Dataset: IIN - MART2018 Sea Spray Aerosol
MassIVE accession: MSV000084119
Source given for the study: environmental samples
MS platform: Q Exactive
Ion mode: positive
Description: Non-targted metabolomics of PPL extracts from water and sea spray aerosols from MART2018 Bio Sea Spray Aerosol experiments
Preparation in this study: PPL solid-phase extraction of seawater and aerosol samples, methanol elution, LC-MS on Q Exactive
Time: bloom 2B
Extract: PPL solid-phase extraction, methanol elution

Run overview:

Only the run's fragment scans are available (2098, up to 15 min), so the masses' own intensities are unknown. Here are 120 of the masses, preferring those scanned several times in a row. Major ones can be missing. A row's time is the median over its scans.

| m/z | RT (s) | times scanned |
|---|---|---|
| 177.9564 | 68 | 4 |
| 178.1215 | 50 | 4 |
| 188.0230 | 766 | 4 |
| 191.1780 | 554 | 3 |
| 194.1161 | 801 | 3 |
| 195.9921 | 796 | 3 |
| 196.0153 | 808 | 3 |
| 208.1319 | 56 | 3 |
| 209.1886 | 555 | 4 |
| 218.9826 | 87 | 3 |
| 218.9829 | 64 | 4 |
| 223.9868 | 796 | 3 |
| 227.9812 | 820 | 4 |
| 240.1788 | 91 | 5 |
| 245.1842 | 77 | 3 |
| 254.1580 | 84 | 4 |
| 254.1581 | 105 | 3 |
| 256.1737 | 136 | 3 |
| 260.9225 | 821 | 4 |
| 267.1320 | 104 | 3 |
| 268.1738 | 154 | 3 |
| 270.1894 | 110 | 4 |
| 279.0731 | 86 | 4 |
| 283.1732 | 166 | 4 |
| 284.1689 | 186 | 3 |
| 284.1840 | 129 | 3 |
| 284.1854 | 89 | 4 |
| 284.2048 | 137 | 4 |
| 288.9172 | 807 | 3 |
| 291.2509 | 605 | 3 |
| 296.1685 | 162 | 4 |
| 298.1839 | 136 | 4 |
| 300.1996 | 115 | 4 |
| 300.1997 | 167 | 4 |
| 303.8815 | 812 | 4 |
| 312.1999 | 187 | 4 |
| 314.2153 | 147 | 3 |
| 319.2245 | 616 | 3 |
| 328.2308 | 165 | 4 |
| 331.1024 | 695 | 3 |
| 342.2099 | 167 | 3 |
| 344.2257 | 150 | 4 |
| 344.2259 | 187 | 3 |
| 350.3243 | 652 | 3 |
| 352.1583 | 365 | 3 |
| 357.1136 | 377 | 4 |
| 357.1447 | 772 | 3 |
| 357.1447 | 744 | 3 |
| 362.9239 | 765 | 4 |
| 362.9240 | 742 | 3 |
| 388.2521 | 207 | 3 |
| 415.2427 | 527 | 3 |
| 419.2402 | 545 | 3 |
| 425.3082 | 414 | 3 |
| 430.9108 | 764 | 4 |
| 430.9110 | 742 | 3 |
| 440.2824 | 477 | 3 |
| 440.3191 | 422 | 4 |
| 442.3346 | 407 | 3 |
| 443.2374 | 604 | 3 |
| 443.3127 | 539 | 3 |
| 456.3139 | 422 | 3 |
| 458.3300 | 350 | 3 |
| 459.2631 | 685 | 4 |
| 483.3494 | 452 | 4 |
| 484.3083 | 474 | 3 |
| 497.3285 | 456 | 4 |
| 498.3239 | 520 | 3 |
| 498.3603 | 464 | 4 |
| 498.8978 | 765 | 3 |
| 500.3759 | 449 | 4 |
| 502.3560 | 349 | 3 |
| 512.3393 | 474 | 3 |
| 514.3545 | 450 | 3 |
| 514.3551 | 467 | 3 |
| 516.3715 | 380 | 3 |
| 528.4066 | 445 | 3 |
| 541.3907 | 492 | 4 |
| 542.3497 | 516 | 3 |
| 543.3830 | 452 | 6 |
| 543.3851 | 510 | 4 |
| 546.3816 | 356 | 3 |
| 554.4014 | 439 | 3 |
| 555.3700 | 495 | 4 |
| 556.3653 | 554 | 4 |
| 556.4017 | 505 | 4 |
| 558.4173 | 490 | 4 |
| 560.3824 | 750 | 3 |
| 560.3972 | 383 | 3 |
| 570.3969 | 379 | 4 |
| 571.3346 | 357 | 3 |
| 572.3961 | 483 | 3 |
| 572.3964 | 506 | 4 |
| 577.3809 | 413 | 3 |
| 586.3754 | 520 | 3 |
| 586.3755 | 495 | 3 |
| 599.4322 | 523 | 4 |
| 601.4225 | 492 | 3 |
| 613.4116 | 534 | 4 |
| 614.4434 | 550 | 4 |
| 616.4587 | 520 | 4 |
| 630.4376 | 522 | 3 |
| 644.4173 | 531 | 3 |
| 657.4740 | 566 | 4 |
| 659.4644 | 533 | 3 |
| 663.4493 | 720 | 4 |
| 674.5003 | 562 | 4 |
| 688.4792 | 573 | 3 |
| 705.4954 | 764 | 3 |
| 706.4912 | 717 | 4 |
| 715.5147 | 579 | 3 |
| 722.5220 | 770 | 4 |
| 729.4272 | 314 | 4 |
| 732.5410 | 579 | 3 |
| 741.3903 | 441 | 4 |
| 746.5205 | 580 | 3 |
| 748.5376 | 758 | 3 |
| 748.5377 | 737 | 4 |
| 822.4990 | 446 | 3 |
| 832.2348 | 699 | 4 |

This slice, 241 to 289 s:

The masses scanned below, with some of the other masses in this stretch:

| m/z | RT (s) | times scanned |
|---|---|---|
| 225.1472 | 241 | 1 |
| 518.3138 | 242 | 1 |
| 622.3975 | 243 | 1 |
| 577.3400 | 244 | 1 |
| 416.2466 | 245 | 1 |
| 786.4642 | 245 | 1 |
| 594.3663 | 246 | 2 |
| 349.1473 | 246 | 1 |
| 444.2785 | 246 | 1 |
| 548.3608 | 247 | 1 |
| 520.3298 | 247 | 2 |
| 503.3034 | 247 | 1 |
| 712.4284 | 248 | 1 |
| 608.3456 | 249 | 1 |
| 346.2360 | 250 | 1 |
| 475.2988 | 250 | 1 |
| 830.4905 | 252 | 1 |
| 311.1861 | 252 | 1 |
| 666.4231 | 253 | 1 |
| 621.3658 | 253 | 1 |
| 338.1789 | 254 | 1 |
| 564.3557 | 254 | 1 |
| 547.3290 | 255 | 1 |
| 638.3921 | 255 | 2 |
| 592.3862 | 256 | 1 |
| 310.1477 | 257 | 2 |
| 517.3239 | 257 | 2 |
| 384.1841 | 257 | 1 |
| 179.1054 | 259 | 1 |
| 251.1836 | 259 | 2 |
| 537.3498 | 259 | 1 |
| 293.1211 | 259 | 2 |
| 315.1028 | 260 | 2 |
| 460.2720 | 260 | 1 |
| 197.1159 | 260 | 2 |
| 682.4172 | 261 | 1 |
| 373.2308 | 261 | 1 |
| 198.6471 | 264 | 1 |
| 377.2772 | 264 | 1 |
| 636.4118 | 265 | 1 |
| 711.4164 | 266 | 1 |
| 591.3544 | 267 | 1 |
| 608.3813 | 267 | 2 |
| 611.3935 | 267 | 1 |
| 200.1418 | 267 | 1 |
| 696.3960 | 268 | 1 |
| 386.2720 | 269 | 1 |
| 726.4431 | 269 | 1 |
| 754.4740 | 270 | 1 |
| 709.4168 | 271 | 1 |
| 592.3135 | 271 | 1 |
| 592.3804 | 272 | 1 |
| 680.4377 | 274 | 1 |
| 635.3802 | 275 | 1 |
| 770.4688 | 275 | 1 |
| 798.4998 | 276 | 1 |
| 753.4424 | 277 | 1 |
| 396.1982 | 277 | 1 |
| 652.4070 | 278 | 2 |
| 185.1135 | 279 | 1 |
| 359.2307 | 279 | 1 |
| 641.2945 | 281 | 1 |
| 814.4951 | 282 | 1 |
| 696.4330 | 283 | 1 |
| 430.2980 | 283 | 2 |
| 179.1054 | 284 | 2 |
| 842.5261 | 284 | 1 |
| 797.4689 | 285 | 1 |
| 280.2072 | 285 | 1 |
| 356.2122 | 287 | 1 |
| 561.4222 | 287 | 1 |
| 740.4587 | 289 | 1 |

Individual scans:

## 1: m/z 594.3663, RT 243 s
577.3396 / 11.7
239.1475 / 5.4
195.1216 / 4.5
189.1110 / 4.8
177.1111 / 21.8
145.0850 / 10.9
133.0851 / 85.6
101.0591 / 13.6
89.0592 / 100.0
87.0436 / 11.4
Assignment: Level 3: related to the [M+NH4]+ ion of dodecaethylene glycol, OCCOCCOCCOCCOCCOCCOCCOCCOCCOCCOCCOCCO, with +CH2O (+30.0106 Da). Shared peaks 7, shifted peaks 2. Formula C25H52O14, [M+NH4]+. The formula is firmer than the structure.
Annotated peaks:
- 577.3396 = C25H53O14+
- 177.1111 = C8H17O4+
- 133.0851 = C6H13O3+
- 89.0592 = C4H9O2+
- 87.0436 = C4H7O2+

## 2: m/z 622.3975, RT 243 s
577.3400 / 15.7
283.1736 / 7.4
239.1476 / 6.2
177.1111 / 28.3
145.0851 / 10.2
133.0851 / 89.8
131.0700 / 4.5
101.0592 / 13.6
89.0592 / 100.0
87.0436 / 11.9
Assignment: Ion C27H60NO14+, likely [M+NH4]+ of C27H56O14; structure open. Confidence 0.86. Likely class: Organooxygen compounds.
Ranked candidates for C27H56O14 [M+NH4]+:
- COCCOCCOCCOCCOCCOCCOCCOCCOCCOCCOCCOCCOCCO (0.24)
- OCCOCCOCCOCCOCCOCCOCCCOCCOCCOCCOCCOCCOCCO (in silico) (0.04)
- CC(COCCOCCOCCOCCOCCOCCO)OCCOCCOCCOCCOCCOCCO (in silico) (0.03)
- CC(O)COCCOCCOCCOCCOCCOCCOCCOCCOCCOCCOCCOCCO (in silico) (0.03)
- none of these (0.66)
Annotated peaks:
- 577.3400 = C25H53O14+
- 283.1736 = C12H27O7+
- 239.1476 = C10H23O6+
- 177.1111 = C8H17O4+
- 145.0851 = C7H13O3+
- 133.0851 = C6H13O3+
- 131.0700 = C6H11O3+
- 101.0592 = C5H9O2+
- 89.0592 = C4H9O2+
- 87.0436 = C4H7O2+

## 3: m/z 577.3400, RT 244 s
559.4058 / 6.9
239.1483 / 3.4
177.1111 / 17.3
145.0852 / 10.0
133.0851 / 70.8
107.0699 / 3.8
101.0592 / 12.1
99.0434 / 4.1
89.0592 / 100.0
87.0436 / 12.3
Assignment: Appears at about the same time as scan 1, and the two masses fit one molecule, C25H52O14, as [M+NH4]+ there and [M+H]+ here. So this ion is probably C25H53O14+.
Annotated peaks:
- 177.1111 = C8H17O4+
- 145.0852 = C7H13O3+
- 133.0851 = C6H13O3+
- 101.0592 = C5H9O2+
- 99.0434 = C5H7O2+
- 89.0592 = C4H9O2+
- 87.0436 = C4H7O2+

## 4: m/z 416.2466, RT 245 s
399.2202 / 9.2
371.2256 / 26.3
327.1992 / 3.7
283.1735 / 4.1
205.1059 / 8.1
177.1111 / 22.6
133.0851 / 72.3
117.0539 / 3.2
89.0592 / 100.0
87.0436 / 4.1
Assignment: Ion C17H38NO10+, likely [M+NH4]+ of C17H34O10; structure open. Confidence 0.93.
Ranked candidates for C17H34O10 [M+NH4]+:
- O=COCCOCCOCCOCCOCCOCCOCCOCCO (in silico) (0.20)
- none of these (0.80)
Annotated peaks:
- 399.2202 = C17H35O10+
- 371.2256 = C16H35O9+
- 283.1735 = C12H27O7+
- 205.1059 = C9H17O5+
- 177.1111 = C8H17O4+
- 133.0851 = C6H13O3+
- 89.0592 = C4H9O2+
- 87.0436 = C4H7O2+

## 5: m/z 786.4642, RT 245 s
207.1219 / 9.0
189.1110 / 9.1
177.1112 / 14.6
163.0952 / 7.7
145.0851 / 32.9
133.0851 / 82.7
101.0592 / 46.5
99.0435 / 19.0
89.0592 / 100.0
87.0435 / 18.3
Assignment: By mass alone: 163.0952 C7H15O4+, 145.0851 C7H13O3+, 133.0851 C6H13O3+, 101.0592 C5H9O2+, 99.0435 C5H7O2+, 89.0592 C4H9O2+, 87.0435 C4H7O2+.

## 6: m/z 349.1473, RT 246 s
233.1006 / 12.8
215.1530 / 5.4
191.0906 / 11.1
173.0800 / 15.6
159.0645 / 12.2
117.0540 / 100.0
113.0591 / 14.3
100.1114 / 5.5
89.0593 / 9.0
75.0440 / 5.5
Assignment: Best ion formula, uncertain: C15H25O9+. Confidence 0.85.
Ranked candidates:
- CC(=O)OCC(O)COCC(COCC(O)COC(C)=O)OC(C)=O as [M+H-H2O]+ (0.17)
- O=C(O)CCCC1OC(CCCC(=O)O)OC(CCCC(=O)O)O1 as [M+H]+ (0.05)
- none of these (0.78)
Annotated peaks:
- 233.1006 = C10H17O6+
- 191.0906 = C8H15O5+
- 173.0800 = C8H13O4+
- 159.0645 = C7H11O4+
- 117.0540 = C5H9O3+
- 113.0591 = C6H9O2+
- 89.0593 = C4H9O2+
- 75.0440 = C3H7O2+

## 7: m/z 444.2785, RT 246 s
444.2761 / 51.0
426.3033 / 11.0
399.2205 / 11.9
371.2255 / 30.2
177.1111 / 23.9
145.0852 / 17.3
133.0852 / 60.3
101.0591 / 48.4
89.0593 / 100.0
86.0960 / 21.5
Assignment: Best ion formula, uncertain: C19H42NO10+. Confidence 0.79.
Annotated peaks:
- 444.2761 = precursor
- 399.2205 = C17H35O10+
- 371.2255 = C16H35O9+
- 177.1111 = C8H17O4+
- 145.0852 = C7H13O3+
- 133.0852 = C6H13O3+
- 101.0591 = C5H9O2+
- 89.0593 = C4H9O2+

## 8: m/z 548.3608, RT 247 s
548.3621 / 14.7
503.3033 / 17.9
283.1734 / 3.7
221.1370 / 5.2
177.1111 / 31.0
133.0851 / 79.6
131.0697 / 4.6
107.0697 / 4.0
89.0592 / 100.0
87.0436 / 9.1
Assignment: Ion C24H54NO12+, likely [M+NH4]+ of C24H50O12; structure open. Confidence 0.95. Likely class: Organooxygen compounds.
Ranked candidates for C24H50O12 [M+NH4]+:
- CCOCCOCCOCCOCCOCCOCCOCCOCCOCCOCCOCCO (in silico) (0.13)
- none of these (0.87)
Annotated peaks:
- 548.3621 = precursor
- 503.3033 = C22H47O12+
- 221.1370 = C10H21O5+
- 177.1111 = C8H17O4+
- 133.0851 = C6H13O3+
- 131.0697 = C6H11O3+
- 89.0592 = C4H9O2+
- 87.0436 = C4H7O2+

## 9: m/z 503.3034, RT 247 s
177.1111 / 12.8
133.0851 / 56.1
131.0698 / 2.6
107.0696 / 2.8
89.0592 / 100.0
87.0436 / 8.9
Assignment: [M+H]+, C22H46O12, OCCOCCOCCOCCOCCOCCOCCOCCOCCOCCOCCO, undecaethylene glycol [level 2]. Compound class: Organic oxygen compounds / Organooxygen compounds.
Annotated peaks:
- 177.1111 = C8H17O4+ from *CCOCCOCCOCCO
- 133.0851 = C6H13O3+ from *CCOCCOCCO
- 131.0698 = C6H11O3+
- 107.0696 = C4H11O3+ from *OCCOCCO
- 89.0592 = C4H9O2+ from *CCOCCO
- 87.0436 = C4H7O2+

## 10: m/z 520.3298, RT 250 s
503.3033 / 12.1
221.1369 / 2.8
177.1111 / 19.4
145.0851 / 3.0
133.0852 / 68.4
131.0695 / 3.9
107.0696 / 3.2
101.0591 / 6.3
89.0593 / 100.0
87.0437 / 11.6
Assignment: Appears at about the same time as scan 9, and together they fit one molecule, C22H46O12, as [M+H]+ there and [M+NH4]+ here. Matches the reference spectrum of undecaethylene glycol. Formula C22H46O12, ion [M+NH4]+, structure OCCOCCOCCOCCOCCOCCOCCOCCOCCOCCOCCO. Class: Organooxygen compounds.
Annotated peaks:
- 503.3033 = C22H47O12+
- 221.1369 = C10H21O5+ from *CCOCCOCCOCCOCCO
- 177.1111 = C8H17O4+ from *CCOCCOCCOCCO
- 133.0852 = C6H13O3+ from *CCOCCOCCO
- 131.0695 = C6H11O3+
- 89.0593 = C4H9O2+ from *CCOCCO
- 87.0437 = C4H7O2+

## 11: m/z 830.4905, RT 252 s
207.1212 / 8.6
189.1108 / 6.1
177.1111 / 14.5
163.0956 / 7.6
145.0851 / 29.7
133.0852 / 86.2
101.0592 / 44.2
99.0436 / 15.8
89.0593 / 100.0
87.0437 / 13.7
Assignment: By mass alone: 163.0956 C7H15O4+, 145.0851 C7H13O3+, 133.0852 C6H13O3+, 101.0592 C5H9O2+, 99.0436 C5H7O2+, 89.0593 C4H9O2+, 87.0437 C4H7O2+.

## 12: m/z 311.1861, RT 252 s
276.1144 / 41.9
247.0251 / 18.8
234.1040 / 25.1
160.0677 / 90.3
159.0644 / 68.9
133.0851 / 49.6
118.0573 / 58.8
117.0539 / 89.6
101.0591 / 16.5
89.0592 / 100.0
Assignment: By mass alone: 159.0644 C7H11O4+, 133.0851 C6H13O3+, 117.0539 C5H9O3+, 101.0591 C5H9O2+, 89.0592 C4H9O2+.

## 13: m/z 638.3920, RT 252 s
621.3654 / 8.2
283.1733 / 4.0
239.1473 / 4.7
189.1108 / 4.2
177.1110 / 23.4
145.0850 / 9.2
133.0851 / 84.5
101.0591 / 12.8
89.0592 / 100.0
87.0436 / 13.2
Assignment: Ion C27H60NO15+, likely [M+NH4]+ of C27H56O15; structure open. Confidence 0.96. Likely class: Glycerolipids.
Ranked candidates for C27H56O15 [M+NH4]+:
- OCCOCCOCCOCCOCCOCCOCCOCCOCCOCCOCCOCOCCOCCO (0.11)
- OCCOCCOCCOCCOCCOCCOCC(O)COCCOCCOCCOCCOCCOCCO (in silico) (0.10)
- none of these (0.79)
Annotated peaks:
- 621.3654 = C27H57O15+
- 239.1473 = C10H23O6+
- 189.1108 = C9H17O4+
- 177.1110 = C8H17O4+
- 145.0850 = C7H13O3+
- 133.0851 = C6H13O3+
- 101.0591 = C5H9O2+
- 89.0592 = C4H9O2+
- 87.0436 = C4H7O2+

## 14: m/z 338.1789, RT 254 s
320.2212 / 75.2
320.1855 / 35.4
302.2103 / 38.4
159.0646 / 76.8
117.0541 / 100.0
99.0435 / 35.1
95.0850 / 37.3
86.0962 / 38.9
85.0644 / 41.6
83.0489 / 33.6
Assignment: By mass alone: 159.0646 C7H11O4+, 117.0541 C5H9O3+, 99.0435 C5H7O2+, 95.0850 C7H11+, 86.0962 C5H12N+, 85.0644 C5H9O+, 83.0489 C5H7O+.

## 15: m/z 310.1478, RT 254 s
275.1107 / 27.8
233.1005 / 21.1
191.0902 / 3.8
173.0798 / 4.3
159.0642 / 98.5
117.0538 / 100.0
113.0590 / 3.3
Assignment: Ion formula C12H24NO8+; adduct and structure open. Confidence 1.00. Likely class: Glycerolipids.
Annotated peaks:
- 275.1107 = C12H19O7+
- 233.1005 = C10H17O6+
- 173.0798 = C8H13O4+
- 159.0642 = C7H11O4+
- 117.0538 = C5H9O3+

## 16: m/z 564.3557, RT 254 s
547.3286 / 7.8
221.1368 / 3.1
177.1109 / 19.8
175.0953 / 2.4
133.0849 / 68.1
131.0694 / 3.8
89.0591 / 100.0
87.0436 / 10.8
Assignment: Level 2: dodecaethylene glycol | C24H50O13 | [M+NH4]+ | OCCOCCOCCOCCOCCOCCOCCOCCOCCOCCOCCOCCO Isomers are not excluded. Compound class: Organic oxygen compounds / Organooxygen compounds.
Annotated peaks:
- 547.3286 = C24H51O13+
- 221.1368 = C10H21O5+ from *CCOCCOCCOCCOCCO
- 177.1109 = C8H17O4+ from *CCOCCOCCOCCO
- 175.0953 = C8H15O4+
- 133.0849 = C6H13O3+ from *CCOCCOCCO
- 131.0694 = C6H11O3+
- 89.0591 = C4H9O2+ from *CCOCCO
- 87.0436 = C4H7O2+

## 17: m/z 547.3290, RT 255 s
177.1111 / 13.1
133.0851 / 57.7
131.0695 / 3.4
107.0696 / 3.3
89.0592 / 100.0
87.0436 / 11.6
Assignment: Elutes with scan 16, and together they fit one molecule, C24H50O13, as [M+NH4]+ there and [M+H]+ here. [M+H]+ of C24H50O13, probably dodecaethylene glycol, OCCOCCOCCOCCOCCOCCOCCOCCOCCOCCOCCOCCO. Confidence 0.84. Likely class: Organooxygen compounds.
Ranked candidates for C24H50O13 [M+H]+:
- dodecaethylene glycol, OCCOCCOCCOCCOCCOCCOCCOCCOCCOCCOCCOCCO (0.84)
- none of these (0.16)
Annotated peaks:
- 177.1111 = C8H17O4+ from *CCOCCOCCOCCO
- 133.0851 = C6H13O3+ from *CCOCCOCCO
- 89.0592 = C4H9O2+ from *CCOCCO
- 87.0436 = C4H7O2+

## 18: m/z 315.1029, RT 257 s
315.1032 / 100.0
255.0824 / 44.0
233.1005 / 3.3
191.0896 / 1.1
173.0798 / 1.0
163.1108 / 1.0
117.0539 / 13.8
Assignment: Ion C12H20NaO8+, likely [M+Na]+ of C12H20O8; structure open. Confidence 1.00. Likely class: Glycerolipids.
Ranked candidates for C12H20O8 [M+Na]+:
- [3-(2,3-diacetyloxypropoxy)-2-hydroxypropyl] acetate, CC(=O)OCC(O)COCC(COC(C)=O)OC(C)=O (0.33)
- CC(=O)OCC(COCC(CO)OC(C)=O)OC(C)=O (0.16)
- [2-(2,3-diacetyloxypropoxy)-3-hydroxypropyl] acetate, CC(=O)OCC(CO)OCC(COC(C)=O)OC(C)=O (0.09)
- [3-acetyloxy-2-(2-acetyloxy-1-methoxyethoxy)propyl] acetate, COC(COC(C)=O)OC(COC(C)=O)COC(C)=O (0.03)
- none of these (0.39)
Annotated peaks:
- 315.1032 = precursor
- 255.0824 = C10H16NaO6+
- 233.1005 = C10H17O6+
- 117.0539 = C5H9O3+

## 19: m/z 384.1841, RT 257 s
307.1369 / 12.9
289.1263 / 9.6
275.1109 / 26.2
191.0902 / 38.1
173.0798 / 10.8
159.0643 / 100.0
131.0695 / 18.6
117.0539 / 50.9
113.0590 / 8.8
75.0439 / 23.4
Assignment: Ion C15H30NO10+, likely [M+NH4]+ of C15H26O10; structure open. Confidence 0.99. Likely class: Glycerolipids.
Ranked candidates for C15H26O10 [M+NH4]+:
- CC(=O)OCC(COCC(COCC(O)CO)OC(C)=O)OC(C)=O (in silico) (0.07)
- CC(=O)OCC(O)COCC(COCC(O)COC(C)=O)OC(C)=O (0.05)
- none of these (0.88)
Annotated peaks:
- 307.1369 = C13H23O8+
- 289.1263 = C13H21O7+
- 275.1109 = C12H19O7+
- 191.0902 = C8H15O5+
- 173.0798 = C8H13O4+
- 159.0643 = C7H11O4+
- 131.0695 = C6H11O3+
- 117.0539 = C5H9O3+
- 113.0590 = C6H9O2+
- 75.0439 = C3H7O2+

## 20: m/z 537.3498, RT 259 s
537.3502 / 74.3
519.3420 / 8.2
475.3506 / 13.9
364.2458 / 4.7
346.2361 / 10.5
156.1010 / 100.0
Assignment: Best ion formula, uncertain: C29H49N2O7+. Confidence 0.85.
Annotated peaks:
- 537.3502 = precursor
- 475.3506 = C28H47N2O4+
- 364.2458 = C21H34NO4+
- 346.2361 = C21H32NO3+
- 156.1010 = C8H14NO2+

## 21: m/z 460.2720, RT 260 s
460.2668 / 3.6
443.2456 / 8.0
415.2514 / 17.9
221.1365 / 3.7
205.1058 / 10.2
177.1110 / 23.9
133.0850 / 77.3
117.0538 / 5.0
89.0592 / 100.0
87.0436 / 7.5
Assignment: Ion C19H42NO11+, likely [M+NH4]+ of C19H38O11; structure open. Confidence 0.94. Likely class: Carboxylic acids and derivatives.
Ranked candidates for C19H38O11 [M+NH4]+:
- O=COCCOCCOCCOCCOCCOCCOCCOCCOCCO (in silico) (0.18)
- O=C(O)CCOCCOCCOCCOCCOCCOCCOCCOCCO (0.12)
- none of these (0.70)
Annotated peaks:
- 460.2668 = precursor
- 443.2456 = C19H39O11+
- 415.2514 = C18H39O10+
- 205.1058 = C9H17O5+
- 177.1110 = C8H17O4+
- 133.0850 = C6H13O3+
- 117.0538 = C5H9O3+
- 89.0592 = C4H9O2+
- 87.0436 = C4H7O2+

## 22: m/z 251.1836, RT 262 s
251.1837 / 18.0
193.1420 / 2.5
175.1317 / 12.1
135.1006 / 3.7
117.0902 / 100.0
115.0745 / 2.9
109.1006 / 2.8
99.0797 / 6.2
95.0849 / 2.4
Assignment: Ion C12H27O5+, likely [M+H]+ of C12H26O5; structure open. Confidence 1.00. Likely class: Organooxygen compounds.
Ranked candidates for C12H26O5 [M+H]+:
- CC(O)COCC(C)OC(C)COCC(C)O (0.29)
- Tetrapropylene glycol, CC(O)COC(C)COC(C)COC(C)CO (0.18)
- CC(O)COC(C)COCC(C)OCC(C)O (0.17)
- 1-[2-[2-(2-hydroxypropoxy)propoxy]propoxy]propan-2-ol, CC(O)COCC(C)OCC(C)OCC(C)O (0.09)
- 3-[3-[3-(3-hydroxypropoxy)propoxy]propoxy]propan-1-ol, OCCCOCCCOCCCOCCCO (0.09)
- none of these (0.18)
Annotated peaks:
- 251.1837 = precursor
- 175.1317 = C9H19O3+
- 117.0902 = C6H13O2+
- 99.0797 = C6H11O+

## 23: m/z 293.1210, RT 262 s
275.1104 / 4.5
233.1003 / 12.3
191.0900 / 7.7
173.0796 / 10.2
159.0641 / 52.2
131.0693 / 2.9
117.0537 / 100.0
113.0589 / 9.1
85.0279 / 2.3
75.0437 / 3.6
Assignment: Appears at about the same time as scan 18, and the two masses fit one molecule, C12H20O8, as [M+Na]+ there and [M+H]+ here. That would make the ion C12H21O8+.
Ranked candidates for C12H20O8 [M+H]+:
- [3-(2,3-diacetyloxypropoxy)-2-hydroxypropyl] acetate, CC(=O)OCC(O)COCC(COC(C)=O)OC(C)=O (0.18)
- CC(=O)OCC(COCC(CO)OC(C)=O)OC(C)=O (0.15)
- [2-(2,3-diacetyloxypropoxy)-3-hydroxypropyl] acetate, CC(=O)OCC(CO)OCC(COC(C)=O)OC(C)=O (0.10)
- none of these (0.57)
Annotated peaks:
- 275.1104 = C12H19O7+
- 233.1003 = C10H17O6+
- 191.0900 = C8H15O5+
- 173.0796 = C8H13O4+
- 159.0641 = C7H11O4+
- 117.0537 = C5H9O3+
- 113.0589 = C6H9O2+

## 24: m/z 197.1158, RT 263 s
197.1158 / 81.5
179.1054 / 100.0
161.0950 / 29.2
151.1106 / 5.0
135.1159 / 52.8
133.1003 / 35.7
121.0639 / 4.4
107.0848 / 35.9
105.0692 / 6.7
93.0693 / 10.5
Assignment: [M+H]+ of Loliolide (C11H16O3); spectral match. CC1(C)CC(O)CC2(C)OC(=O)C=C12. (Organoheterocyclic compounds > Benzofurans).
Annotated peaks:
- 197.1158 = precursor
- 179.1054 = C11H15O2+
- 161.0950 = C11H13O+
- 151.1106 = C10H15O+
- 135.1159 = C10H15+
- 133.1003 = C10H13+
- 121.0639 = C8H9O+
- 107.0848 = C8H11+
- 105.0692 = C8H9+
- 93.0693 = C7H9+

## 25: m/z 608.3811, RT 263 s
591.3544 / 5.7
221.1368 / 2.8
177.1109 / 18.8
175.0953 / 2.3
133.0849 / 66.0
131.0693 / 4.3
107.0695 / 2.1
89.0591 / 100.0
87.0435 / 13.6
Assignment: C26H54O14, [M+NH4]+: HO-PEG13-OH or an isomer (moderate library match). OCCOCCOCCOCCOCCOCCOCCOCCOCCOCCOCCOCCOCCO.
Annotated peaks:
- 591.3544 = C26H55O14+
- 221.1368 = C10H21O5+
- 177.1109 = C8H17O4+
- 133.0849 = C6H13O3+
- 89.0591 = C4H9O2+
- 87.0435 = C4H7O2+

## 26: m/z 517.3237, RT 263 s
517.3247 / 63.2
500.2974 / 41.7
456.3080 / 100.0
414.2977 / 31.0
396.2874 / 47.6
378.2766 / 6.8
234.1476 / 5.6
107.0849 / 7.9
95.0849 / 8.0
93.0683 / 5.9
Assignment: Ion formula C29H45N2O6+; adduct and structure open. Confidence 0.99.
Annotated peaks:
- 517.3247 = precursor
- 500.2974 = C29H42NO6+
- 456.3080 = C28H42NO4+
- 414.2977 = C26H40NO3+
- 396.2874 = C26H38NO2+
- 378.2766 = C26H36NO+
- 234.1476 = C14H20NO2+
- 107.0849 = C8H11+
- 95.0849 = C7H11+
- 93.0683 = C7H9+

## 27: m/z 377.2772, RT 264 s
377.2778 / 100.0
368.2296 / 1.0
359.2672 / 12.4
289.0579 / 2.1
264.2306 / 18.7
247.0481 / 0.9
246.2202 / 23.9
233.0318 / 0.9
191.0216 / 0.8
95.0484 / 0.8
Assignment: Ion formula C22H37N2O3+; adduct and structure open. Confidence 1.00.
Annotated peaks:
- 377.2778 = precursor
- 359.2672 = C22H35N2O2+
- 264.2306 = C17H30NO+
- 246.2202 = C17H28N+

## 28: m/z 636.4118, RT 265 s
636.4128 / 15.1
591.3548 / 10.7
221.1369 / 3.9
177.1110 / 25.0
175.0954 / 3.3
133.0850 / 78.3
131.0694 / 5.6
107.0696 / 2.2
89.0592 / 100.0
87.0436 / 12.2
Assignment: Ion C28H62NO14+, likely [M+NH4]+ of C28H58O14; structure open. Confidence 0.94. Likely class: Organooxygen compounds.
Ranked candidates for C28H58O14 [M+NH4]+:
- CCOCCOCCOCCOCCOCCOCCOCCOCCOCCOCCOCCOCCOCCO (0.19)
- OCCOCCOCCOCCOCCOCCOCCCCOCCOCCOCCOCCOCCOCCO (in silico) (0.13)
- none of these (0.68)
Annotated peaks:
- 636.4128 = precursor
- 591.3548 = C26H55O14+
- 177.1110 = C8H17O4+
- 133.0850 = C6H13O3+
- 131.0694 = C6H11O3+
- 89.0592 = C4H9O2+
- 87.0436 = C4H7O2+

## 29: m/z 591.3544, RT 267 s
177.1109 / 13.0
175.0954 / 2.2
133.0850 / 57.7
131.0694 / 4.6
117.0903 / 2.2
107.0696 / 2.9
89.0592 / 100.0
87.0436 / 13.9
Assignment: Appears at about the same time as scan 25, and the two masses fit one molecule, C26H54O14, as [M+NH4]+ there and [M+H]+ here. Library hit: HO-PEG13-OH; C26H54O14; [M+H]+; OCCOCCOCCOCCOCCOCCOCCOCCOCCOCCOCCOCCOCCO.
Annotated peaks:
- 177.1109 = C8H17O4+ from *CCOCCOCCOCCO
- 175.0954 = C8H15O4+
- 133.0850 = C6H13O3+ from *CCOCCOCCO
- 131.0694 = C6H11O3+
- 117.0903 = C6H13O2+
- 89.0592 = C4H9O2+ from *CCOCCO
- 87.0436 = C4H7O2+

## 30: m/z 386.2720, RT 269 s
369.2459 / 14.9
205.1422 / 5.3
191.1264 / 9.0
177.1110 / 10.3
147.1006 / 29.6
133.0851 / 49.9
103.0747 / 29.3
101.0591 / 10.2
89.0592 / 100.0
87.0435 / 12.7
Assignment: Ion C17H40NO8+, likely [M+NH4]+ of C17H36O8; structure open. Confidence 0.96. Likely class: Organooxygen compounds.
Annotated peaks:
- 369.2459 = C17H37O8+
- 205.1422 = C10H21O4+
- 191.1264 = C9H19O4+
- 177.1110 = C8H17O4+
- 147.1006 = C7H15O3+
- 133.0851 = C6H13O3+
- 103.0747 = C5H11O2+
- 101.0591 = C5H9O2+
- 89.0592 = C4H9O2+
- 87.0435 = C4H7O2+

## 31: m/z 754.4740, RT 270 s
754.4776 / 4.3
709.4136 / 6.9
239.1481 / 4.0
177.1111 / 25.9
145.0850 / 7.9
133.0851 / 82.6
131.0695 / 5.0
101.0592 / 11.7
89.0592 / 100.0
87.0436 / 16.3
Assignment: [M+NH4]+ of C33H68O17; a weak lead is OCCCOCCOCCOCCOCCOCCOCCOCCOCCOCCOCCOCCOCCOCCOCCOCCO or something close to it. Confidence 0.51.
Annotated peaks:
- 754.4776 = precursor
- 177.1111 = C8H17O4+
- 145.0850 = C7H13O3+
- 133.0851 = C6H13O3+
- 131.0695 = C6H11O3+
- 101.0592 = C5H9O2+
- 89.0592 = C4H9O2+
- 87.0436 = C4H7O2+

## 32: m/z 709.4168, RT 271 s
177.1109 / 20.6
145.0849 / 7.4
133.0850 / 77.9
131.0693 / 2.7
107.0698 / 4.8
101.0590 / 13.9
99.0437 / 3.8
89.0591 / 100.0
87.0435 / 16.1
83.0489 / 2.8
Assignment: Best ion formula, uncertain: C31H65O17+. Another ion of the same compound would help confirm this. Confidence 0.84.
Annotated peaks:
- 177.1109 = C8H17O4+
- 145.0849 = C7H13O3+
- 133.0850 = C6H13O3+
- 107.0698 = C4H11O3+
- 101.0590 = C5H9O2+
- 89.0591 = C4H9O2+
- 87.0435 = C4H7O2+

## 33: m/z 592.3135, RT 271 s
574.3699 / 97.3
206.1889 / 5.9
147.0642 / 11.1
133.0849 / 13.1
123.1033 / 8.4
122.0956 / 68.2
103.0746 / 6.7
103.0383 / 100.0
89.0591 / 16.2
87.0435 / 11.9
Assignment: By mass alone: 147.0642 C6H11O4+, 133.0849 C6H13O3+, 122.0956 C8H12N+, 103.0746 C5H11O2+, 103.0383 C4H7O3+, 89.0591 C4H9O2+, 87.0435 C4H7O2+.

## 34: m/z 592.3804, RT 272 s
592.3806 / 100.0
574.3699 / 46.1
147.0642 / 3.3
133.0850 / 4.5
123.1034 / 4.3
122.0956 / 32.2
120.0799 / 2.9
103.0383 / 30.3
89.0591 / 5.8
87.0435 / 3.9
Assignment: Ion formula C33H54NO8+; adduct and structure open. Confidence 0.94.
Annotated peaks:
- 592.3806 = precursor
- 574.3699 = C33H52NO7+
- 147.0642 = C6H11O4+
- 122.0956 = C8H12N+
- 120.0799 = C8H10N+
- 103.0383 = C4H7O3+
- 87.0435 = C4H7O2+

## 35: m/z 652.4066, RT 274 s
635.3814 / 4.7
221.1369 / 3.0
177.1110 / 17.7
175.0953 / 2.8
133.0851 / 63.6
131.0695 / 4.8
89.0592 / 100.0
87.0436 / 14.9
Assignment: Tentative: HO-PEG14-OH (C28H58O15, [M+NH4]+), O(CCOCCOCCOCCO)CCOCCOCCOCCOCCOCCOCCOCCOCCOCCO, or a close isomer.
Annotated peaks:
- 221.1369 = C10H21O5+
- 177.1110 = C8H17O4+
- 175.0953 = C8H15O4+
- 133.0851 = C6H13O3+
- 131.0695 = C6H11O3+
- 89.0592 = C4H9O2+
- 87.0436 = C4H7O2+

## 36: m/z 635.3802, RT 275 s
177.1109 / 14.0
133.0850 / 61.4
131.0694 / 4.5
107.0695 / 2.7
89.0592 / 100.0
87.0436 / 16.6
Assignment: Comes out with scan 35, and the two masses fit one molecule, C28H58O15, as [M+NH4]+ there and [M+H]+ here. [M+H]+ of C28H58O15, probably HO-PEG14-OH, OCCOCCOCCOCCOCCOCCOCCOCCOCCOCCOCCOCCOCCOCCO. Confidence 0.83. Likely class: Organooxygen compounds.
Ranked candidates for C28H58O15 [M+H]+:
- HO-PEG14-OH, OCCOCCOCCOCCOCCOCCOCCOCCOCCOCCOCCOCCOCCOCCO (0.83)
- none of these (0.17)
Annotated peaks:
- 177.1109 = C8H17O4+ from *CCOCCOCCOCCO
- 133.0850 = C6H13O3+ from *CCOCCOCCO
- 131.0694 = C6H11O3+
- 89.0592 = C4H9O2+ from *CCOCCO
- 87.0436 = C4H7O2+

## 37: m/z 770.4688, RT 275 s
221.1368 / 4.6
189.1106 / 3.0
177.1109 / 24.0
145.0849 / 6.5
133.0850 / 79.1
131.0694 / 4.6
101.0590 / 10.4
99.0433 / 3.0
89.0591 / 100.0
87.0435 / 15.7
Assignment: Ion C33H72NO18+, likely [M+NH4]+ of C33H68O18; structure open. Confidence 0.90.
Ranked candidates for C33H68O18 [M+NH4]+:
- OCCOCCOCCOCCOCCOCC(COCCOCCOCCOCCOCCO)OCCOCCOCCOCCOCCO (0.13)
- none of these (0.87)
Annotated peaks:
- 221.1368 = C10H21O5+
- 177.1109 = C8H17O4+
- 145.0849 = C7H13O3+
- 133.0850 = C6H13O3+
- 131.0694 = C6H11O3+
- 101.0590 = C5H9O2+
- 89.0591 = C4H9O2+
- 87.0435 = C4H7O2+

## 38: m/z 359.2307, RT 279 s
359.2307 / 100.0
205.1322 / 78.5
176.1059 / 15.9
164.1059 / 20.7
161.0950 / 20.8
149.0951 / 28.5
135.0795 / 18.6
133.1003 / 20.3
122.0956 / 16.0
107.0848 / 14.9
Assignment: Ion formula C21H31N2O3+; adduct and structure open. Confidence 0.93.
Annotated peaks:
- 359.2307 = precursor
- 205.1322 = C12H17N2O+
- 176.1059 = C11H14NO+
- 164.1059 = C10H14NO+
- 161.0950 = C11H13O+
- 149.0951 = C10H13O+
- 135.0795 = C9H11O+
- 133.1003 = C10H13+
- 122.0956 = C8H12N+
- 107.0848 = C8H11+

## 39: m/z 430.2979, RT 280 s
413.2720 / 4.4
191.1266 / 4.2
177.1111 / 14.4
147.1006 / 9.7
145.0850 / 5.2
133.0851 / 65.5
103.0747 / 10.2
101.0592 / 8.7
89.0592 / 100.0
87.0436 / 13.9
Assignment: Ion C19H44NO9+, likely [M+NH4]+ of C19H40O9; structure open. Confidence 0.98. Likely class: Organooxygen compounds.
Annotated peaks:
- 413.2720 = C19H41O9+
- 191.1266 = C9H19O4+
- 177.1111 = C8H17O4+
- 147.1006 = C7H15O3+
- 145.0850 = C7H13O3+
- 133.0851 = C6H13O3+
- 103.0747 = C5H11O2+
- 101.0592 = C5H9O2+
- 89.0592 = C4H9O2+
- 87.0436 = C4H7O2+

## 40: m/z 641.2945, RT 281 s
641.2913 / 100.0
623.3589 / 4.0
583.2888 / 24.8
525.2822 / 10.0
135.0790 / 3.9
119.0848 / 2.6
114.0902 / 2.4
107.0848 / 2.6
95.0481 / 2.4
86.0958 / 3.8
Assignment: By mass alone: 135.0790 C9H11O+, 119.0848 C9H11+, 114.0902 C6H12NO+, 107.0848 C8H11+, 95.0481 C6H7O+, 86.0958 C5H12N+.

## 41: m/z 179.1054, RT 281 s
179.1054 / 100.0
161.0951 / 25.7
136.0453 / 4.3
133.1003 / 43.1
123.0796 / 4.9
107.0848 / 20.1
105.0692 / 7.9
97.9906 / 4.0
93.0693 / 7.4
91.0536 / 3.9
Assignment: Ion formula C11H15O2+; adduct and structure open. Confidence 1.00.
Annotated peaks:
- 179.1054 = precursor
- 161.0951 = C11H13O+
- 133.1003 = C10H13+
- 123.0796 = C8H11O+
- 107.0848 = C8H11+
- 105.0692 = C8H9+
- 93.0693 = C7H9+
- 91.0536 = C7H7+

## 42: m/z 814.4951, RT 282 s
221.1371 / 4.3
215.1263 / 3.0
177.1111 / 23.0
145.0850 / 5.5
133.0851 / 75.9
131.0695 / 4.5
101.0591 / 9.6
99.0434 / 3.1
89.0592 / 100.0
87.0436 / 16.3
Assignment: Ion C35H76NO19+, likely [M+NH4]+ of C35H72O19; structure open. Confidence 0.90.
Ranked candidates for C35H72O19 [M+NH4]+:
- OCCOCCOCCOCCOCCOCCOCCOCCOCCOCCOCCOCCOCCOCCOCCOCCOCC(O)CO (in silico) (0.08)
- OCCOCCOCCOCCOCC(COCCOCCOCCO)(COCCOCCOCCOCCO)COCCOCCOCCOCCO (0.05)
- none of these (0.87)
Annotated peaks:
- 221.1371 = C10H21O5+
- 177.1111 = C8H17O4+
- 145.0850 = C7H13O3+
- 133.0851 = C6H13O3+
- 131.0695 = C6H11O3+
- 101.0591 = C5H9O2+
- 89.0592 = C4H9O2+
- 87.0436 = C4H7O2+

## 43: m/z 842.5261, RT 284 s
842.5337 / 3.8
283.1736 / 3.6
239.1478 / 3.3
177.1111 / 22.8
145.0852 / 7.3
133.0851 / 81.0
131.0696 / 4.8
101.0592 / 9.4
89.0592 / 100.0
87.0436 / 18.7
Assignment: Best ion formula, uncertain: C37H80NO19+. Confidence 0.54.
Annotated peaks:
- 842.5337 = precursor
- 177.1111 = C8H17O4+
- 145.0852 = C7H13O3+
- 133.0851 = C6H13O3+
- 131.0696 = C6H11O3+
- 101.0592 = C5H9O2+
- 89.0592 = C4H9O2+
- 87.0436 = C4H7O2+

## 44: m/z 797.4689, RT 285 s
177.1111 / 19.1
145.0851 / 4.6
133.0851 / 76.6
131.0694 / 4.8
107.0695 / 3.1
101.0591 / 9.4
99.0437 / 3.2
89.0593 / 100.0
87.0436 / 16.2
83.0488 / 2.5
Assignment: Elutes with scan 42, and together they fit one molecule, C35H72O19, as [M+NH4]+ there and [M+H]+ here. That would make the ion C35H73O19+.
Annotated peaks:
- 177.1111 = C8H17O4+
- 145.0851 = C7H13O3+
- 133.0851 = C6H13O3+
- 131.0694 = C6H11O3+
- 101.0591 = C5H9O2+
- 89.0593 = C4H9O2+
- 87.0436 = C4H7O2+

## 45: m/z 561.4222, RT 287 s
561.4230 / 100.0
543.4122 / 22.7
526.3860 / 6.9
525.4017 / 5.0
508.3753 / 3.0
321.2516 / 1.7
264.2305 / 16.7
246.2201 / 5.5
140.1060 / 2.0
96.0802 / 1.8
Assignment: Ion formula C33H57N2O5+; adduct and structure open. Confidence 1.00.
Annotated peaks:
- 561.4230 = precursor
- 543.4122 = C33H55N2O4+
- 526.3860 = C33H52NO4+
- 525.4017 = C33H53N2O3+
- 508.3753 = C33H50NO3+
- 321.2516 = C19H33N2O2+
- 264.2305 = C17H30NO+
- 246.2201 = C17H28N+
- 140.1060 = C8H14NO+
- 96.0802 = C6H10N+

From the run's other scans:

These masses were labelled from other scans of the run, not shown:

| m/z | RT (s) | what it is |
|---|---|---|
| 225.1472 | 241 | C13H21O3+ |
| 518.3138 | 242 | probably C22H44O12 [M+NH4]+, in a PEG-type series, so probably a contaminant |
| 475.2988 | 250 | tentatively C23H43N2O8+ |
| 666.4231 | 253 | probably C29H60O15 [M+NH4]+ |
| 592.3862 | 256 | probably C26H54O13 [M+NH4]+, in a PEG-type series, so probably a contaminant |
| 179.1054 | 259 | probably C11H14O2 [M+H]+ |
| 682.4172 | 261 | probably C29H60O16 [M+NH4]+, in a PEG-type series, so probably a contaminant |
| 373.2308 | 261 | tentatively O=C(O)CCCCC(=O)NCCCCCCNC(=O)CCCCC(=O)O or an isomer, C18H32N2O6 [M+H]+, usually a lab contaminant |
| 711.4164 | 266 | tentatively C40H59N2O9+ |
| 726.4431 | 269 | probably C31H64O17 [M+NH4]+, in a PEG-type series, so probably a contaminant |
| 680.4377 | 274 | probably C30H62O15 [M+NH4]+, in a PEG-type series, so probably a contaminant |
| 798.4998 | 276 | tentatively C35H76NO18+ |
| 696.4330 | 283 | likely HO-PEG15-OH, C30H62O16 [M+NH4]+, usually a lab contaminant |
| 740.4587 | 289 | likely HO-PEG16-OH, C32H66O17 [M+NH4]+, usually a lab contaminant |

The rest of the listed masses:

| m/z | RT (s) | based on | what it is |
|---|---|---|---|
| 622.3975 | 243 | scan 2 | probably C27H56O14 [M+NH4]+ |
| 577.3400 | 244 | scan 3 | probably C25H52O14 [M+H]+ |
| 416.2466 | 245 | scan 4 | probably C17H34O10 [M+NH4]+ |
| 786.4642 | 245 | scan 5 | unknown |
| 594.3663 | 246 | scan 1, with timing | probably [M+NH4]+ of the molecule that gives 577.3400 (C25H52O14) |
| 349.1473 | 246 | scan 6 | tentatively C15H25O9+ |
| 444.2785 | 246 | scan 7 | tentatively C19H42NO10+, in a PEG-type series, so probably a contaminant |
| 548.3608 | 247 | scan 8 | probably C24H50O12 [M+NH4]+, in a PEG-type series, so probably a contaminant |
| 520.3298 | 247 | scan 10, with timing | probably [M+NH4]+ of the molecule that gives 503.3034 (putatively undecaethylene glycol), usually a lab contaminant |
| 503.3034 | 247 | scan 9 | putatively undecaethylene glycol, C22H46O12 [M+H]+, usually a lab contaminant |
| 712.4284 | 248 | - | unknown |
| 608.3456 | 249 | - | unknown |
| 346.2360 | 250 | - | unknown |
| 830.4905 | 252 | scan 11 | unknown |
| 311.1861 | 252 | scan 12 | unknown |
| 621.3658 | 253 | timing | probably [M+H]+ of the molecule that gives 638.3921 (C27H56O15), in a PEG-type series, so probably a contaminant |
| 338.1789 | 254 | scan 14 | unknown |
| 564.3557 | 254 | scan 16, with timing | probably [M+NH4]+ of the molecule that gives 547.3290 (likely dodecaethylene glycol), usually a lab contaminant |
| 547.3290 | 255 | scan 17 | likely dodecaethylene glycol, C24H50O13 [M+H]+, usually a lab contaminant |
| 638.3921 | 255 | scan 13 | probably C27H56O15 [M+NH4]+, in a PEG-type series, so probably a contaminant |
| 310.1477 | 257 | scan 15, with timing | probably [M+NH4]+ of the molecule that gives 293.1211 (C12H20O8) |
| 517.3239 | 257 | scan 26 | C29H45N2O6+ |
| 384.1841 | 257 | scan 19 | probably C15H26O10 [M+NH4]+ |
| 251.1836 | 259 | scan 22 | probably C12H26O5 [M+H]+ |
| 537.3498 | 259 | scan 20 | tentatively C29H49N2O7+ |
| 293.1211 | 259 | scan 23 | probably C12H20O8 [M+H]+ |
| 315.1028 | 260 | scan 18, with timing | probably [M+Na]+ of the molecule that gives 293.1211 (C12H20O8) |
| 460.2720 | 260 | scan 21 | probably C19H38O11 [M+NH4]+ |
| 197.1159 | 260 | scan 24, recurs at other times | putatively Loliolide, C11H16O3 [M+H]+ (perhaps background, or a peak's tail) |
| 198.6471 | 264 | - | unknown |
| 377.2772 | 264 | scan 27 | C22H37N2O3+ |
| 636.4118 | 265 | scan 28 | probably C28H58O14 [M+NH4]+, in a PEG-type series, so probably a contaminant |
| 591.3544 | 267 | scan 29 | putatively HO-PEG13-OH, C26H54O14 [M+H]+, usually a lab contaminant |
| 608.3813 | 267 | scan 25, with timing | probably [M+NH4]+ of the molecule that gives 591.3544 (putatively HO-PEG13-OH), usually a lab contaminant |
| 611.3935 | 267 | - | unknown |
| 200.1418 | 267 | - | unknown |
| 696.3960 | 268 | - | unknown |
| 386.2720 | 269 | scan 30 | probably C17H36O8 [M+NH4]+ |
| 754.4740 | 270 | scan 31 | tentatively OCCCOCCOCCOCCOCCOCCOCCOCCOCCOCCOCCOCCOCCOCCOCCOCCO or an isomer, C33H68O17 [M+NH4]+, usually a lab contaminant |
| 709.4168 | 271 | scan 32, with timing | probably [M+H]+ of the molecule that gives 726.4431 (C31H64O17), in a PEG-type series, so probably a contaminant |
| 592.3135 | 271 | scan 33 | unknown |
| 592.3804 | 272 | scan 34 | C33H54NO8+ |
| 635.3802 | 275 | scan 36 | likely HO-PEG14-OH, C28H58O15 [M+H]+, usually a lab contaminant |
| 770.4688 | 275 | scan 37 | probably C33H68O18 [M+NH4]+, in a PEG-type series, so probably a contaminant |
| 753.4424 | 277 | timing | probably [M+H]+ of the molecule that gives 770.4688 (C33H68O18), in a PEG-type series, so probably a contaminant |
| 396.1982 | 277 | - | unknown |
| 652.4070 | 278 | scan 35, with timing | probably [M+NH4]+ of the molecule that gives 635.3802 (likely HO-PEG14-OH), usually a lab contaminant |
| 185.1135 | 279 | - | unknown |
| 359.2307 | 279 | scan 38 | C21H31N2O3+ |
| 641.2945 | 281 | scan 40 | unknown |
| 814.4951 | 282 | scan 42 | probably C35H72O19 [M+NH4]+, in a PEG-type series, so probably a contaminant |
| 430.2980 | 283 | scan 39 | probably C19H40O9 [M+NH4]+ |
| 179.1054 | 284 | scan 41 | C11H15O2+ |
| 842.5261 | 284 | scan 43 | tentatively C37H80NO19+ |
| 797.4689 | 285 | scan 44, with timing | probably [M+H]+ of the molecule that gives 814.4951 (C35H72O19), in a PEG-type series, so probably a contaminant |
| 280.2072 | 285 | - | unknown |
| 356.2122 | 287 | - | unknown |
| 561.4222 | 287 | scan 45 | C33H57N2O5+ |

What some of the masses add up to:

- At 244 s, 2 masses probably come from one molecule, C25H52O14: 577.3400 [M+H]+ and 594.3663 [M+NH4]+.
- At 247 s, 2 masses probably come from one molecule, putatively undecaethylene glycol (C22H46O12), usually a lab contaminant: 503.3034 [M+H]+ and 520.3298 [M+NH4]+.
- At 255 s, 2 masses probably come from one molecule, likely dodecaethylene glycol (C24H50O13), usually a lab contaminant: 547.3290 [M+H]+ and 564.3557 [M+NH4]+.
- At 255 s, 2 masses probably come from one molecule, C27H56O15, in a PEG-type series, so probably a contaminant: 638.3921 [M+NH4]+ and 621.3658 [M+H]+.
- At 259 s, 3 masses probably come from one molecule, C12H20O8: 293.1211 [M+H]+, 315.1028 [M+Na]+ and 310.1477 [M+NH4]+.
- At 267 s, 2 masses probably come from one molecule, putatively HO-PEG13-OH (C26H54O14), usually a lab contaminant: 591.3544 [M+H]+ and 608.3813 [M+NH4]+.
- At 269 s, 2 masses probably come from one molecule, C31H64O17, in a PEG-type series, so probably a contaminant: 726.4431 [M+NH4]+ and 709.4168 [M+H]+.
- At 275 s, 2 masses probably come from one molecule, likely HO-PEG14-OH (C28H58O15), usually a lab contaminant: 635.3802 [M+H]+ and 652.4070 [M+NH4]+.
- At 275 s, 2 masses probably come from one molecule, C33H68O18, in a PEG-type series, so probably a contaminant: 770.4688 [M+NH4]+ and 753.4424 [M+H]+.
- At 282 s, 2 masses probably come from one molecule, C35H72O19, in a PEG-type series, so probably a contaminant: 814.4951 [M+NH4]+ and 797.4689 [M+H]+.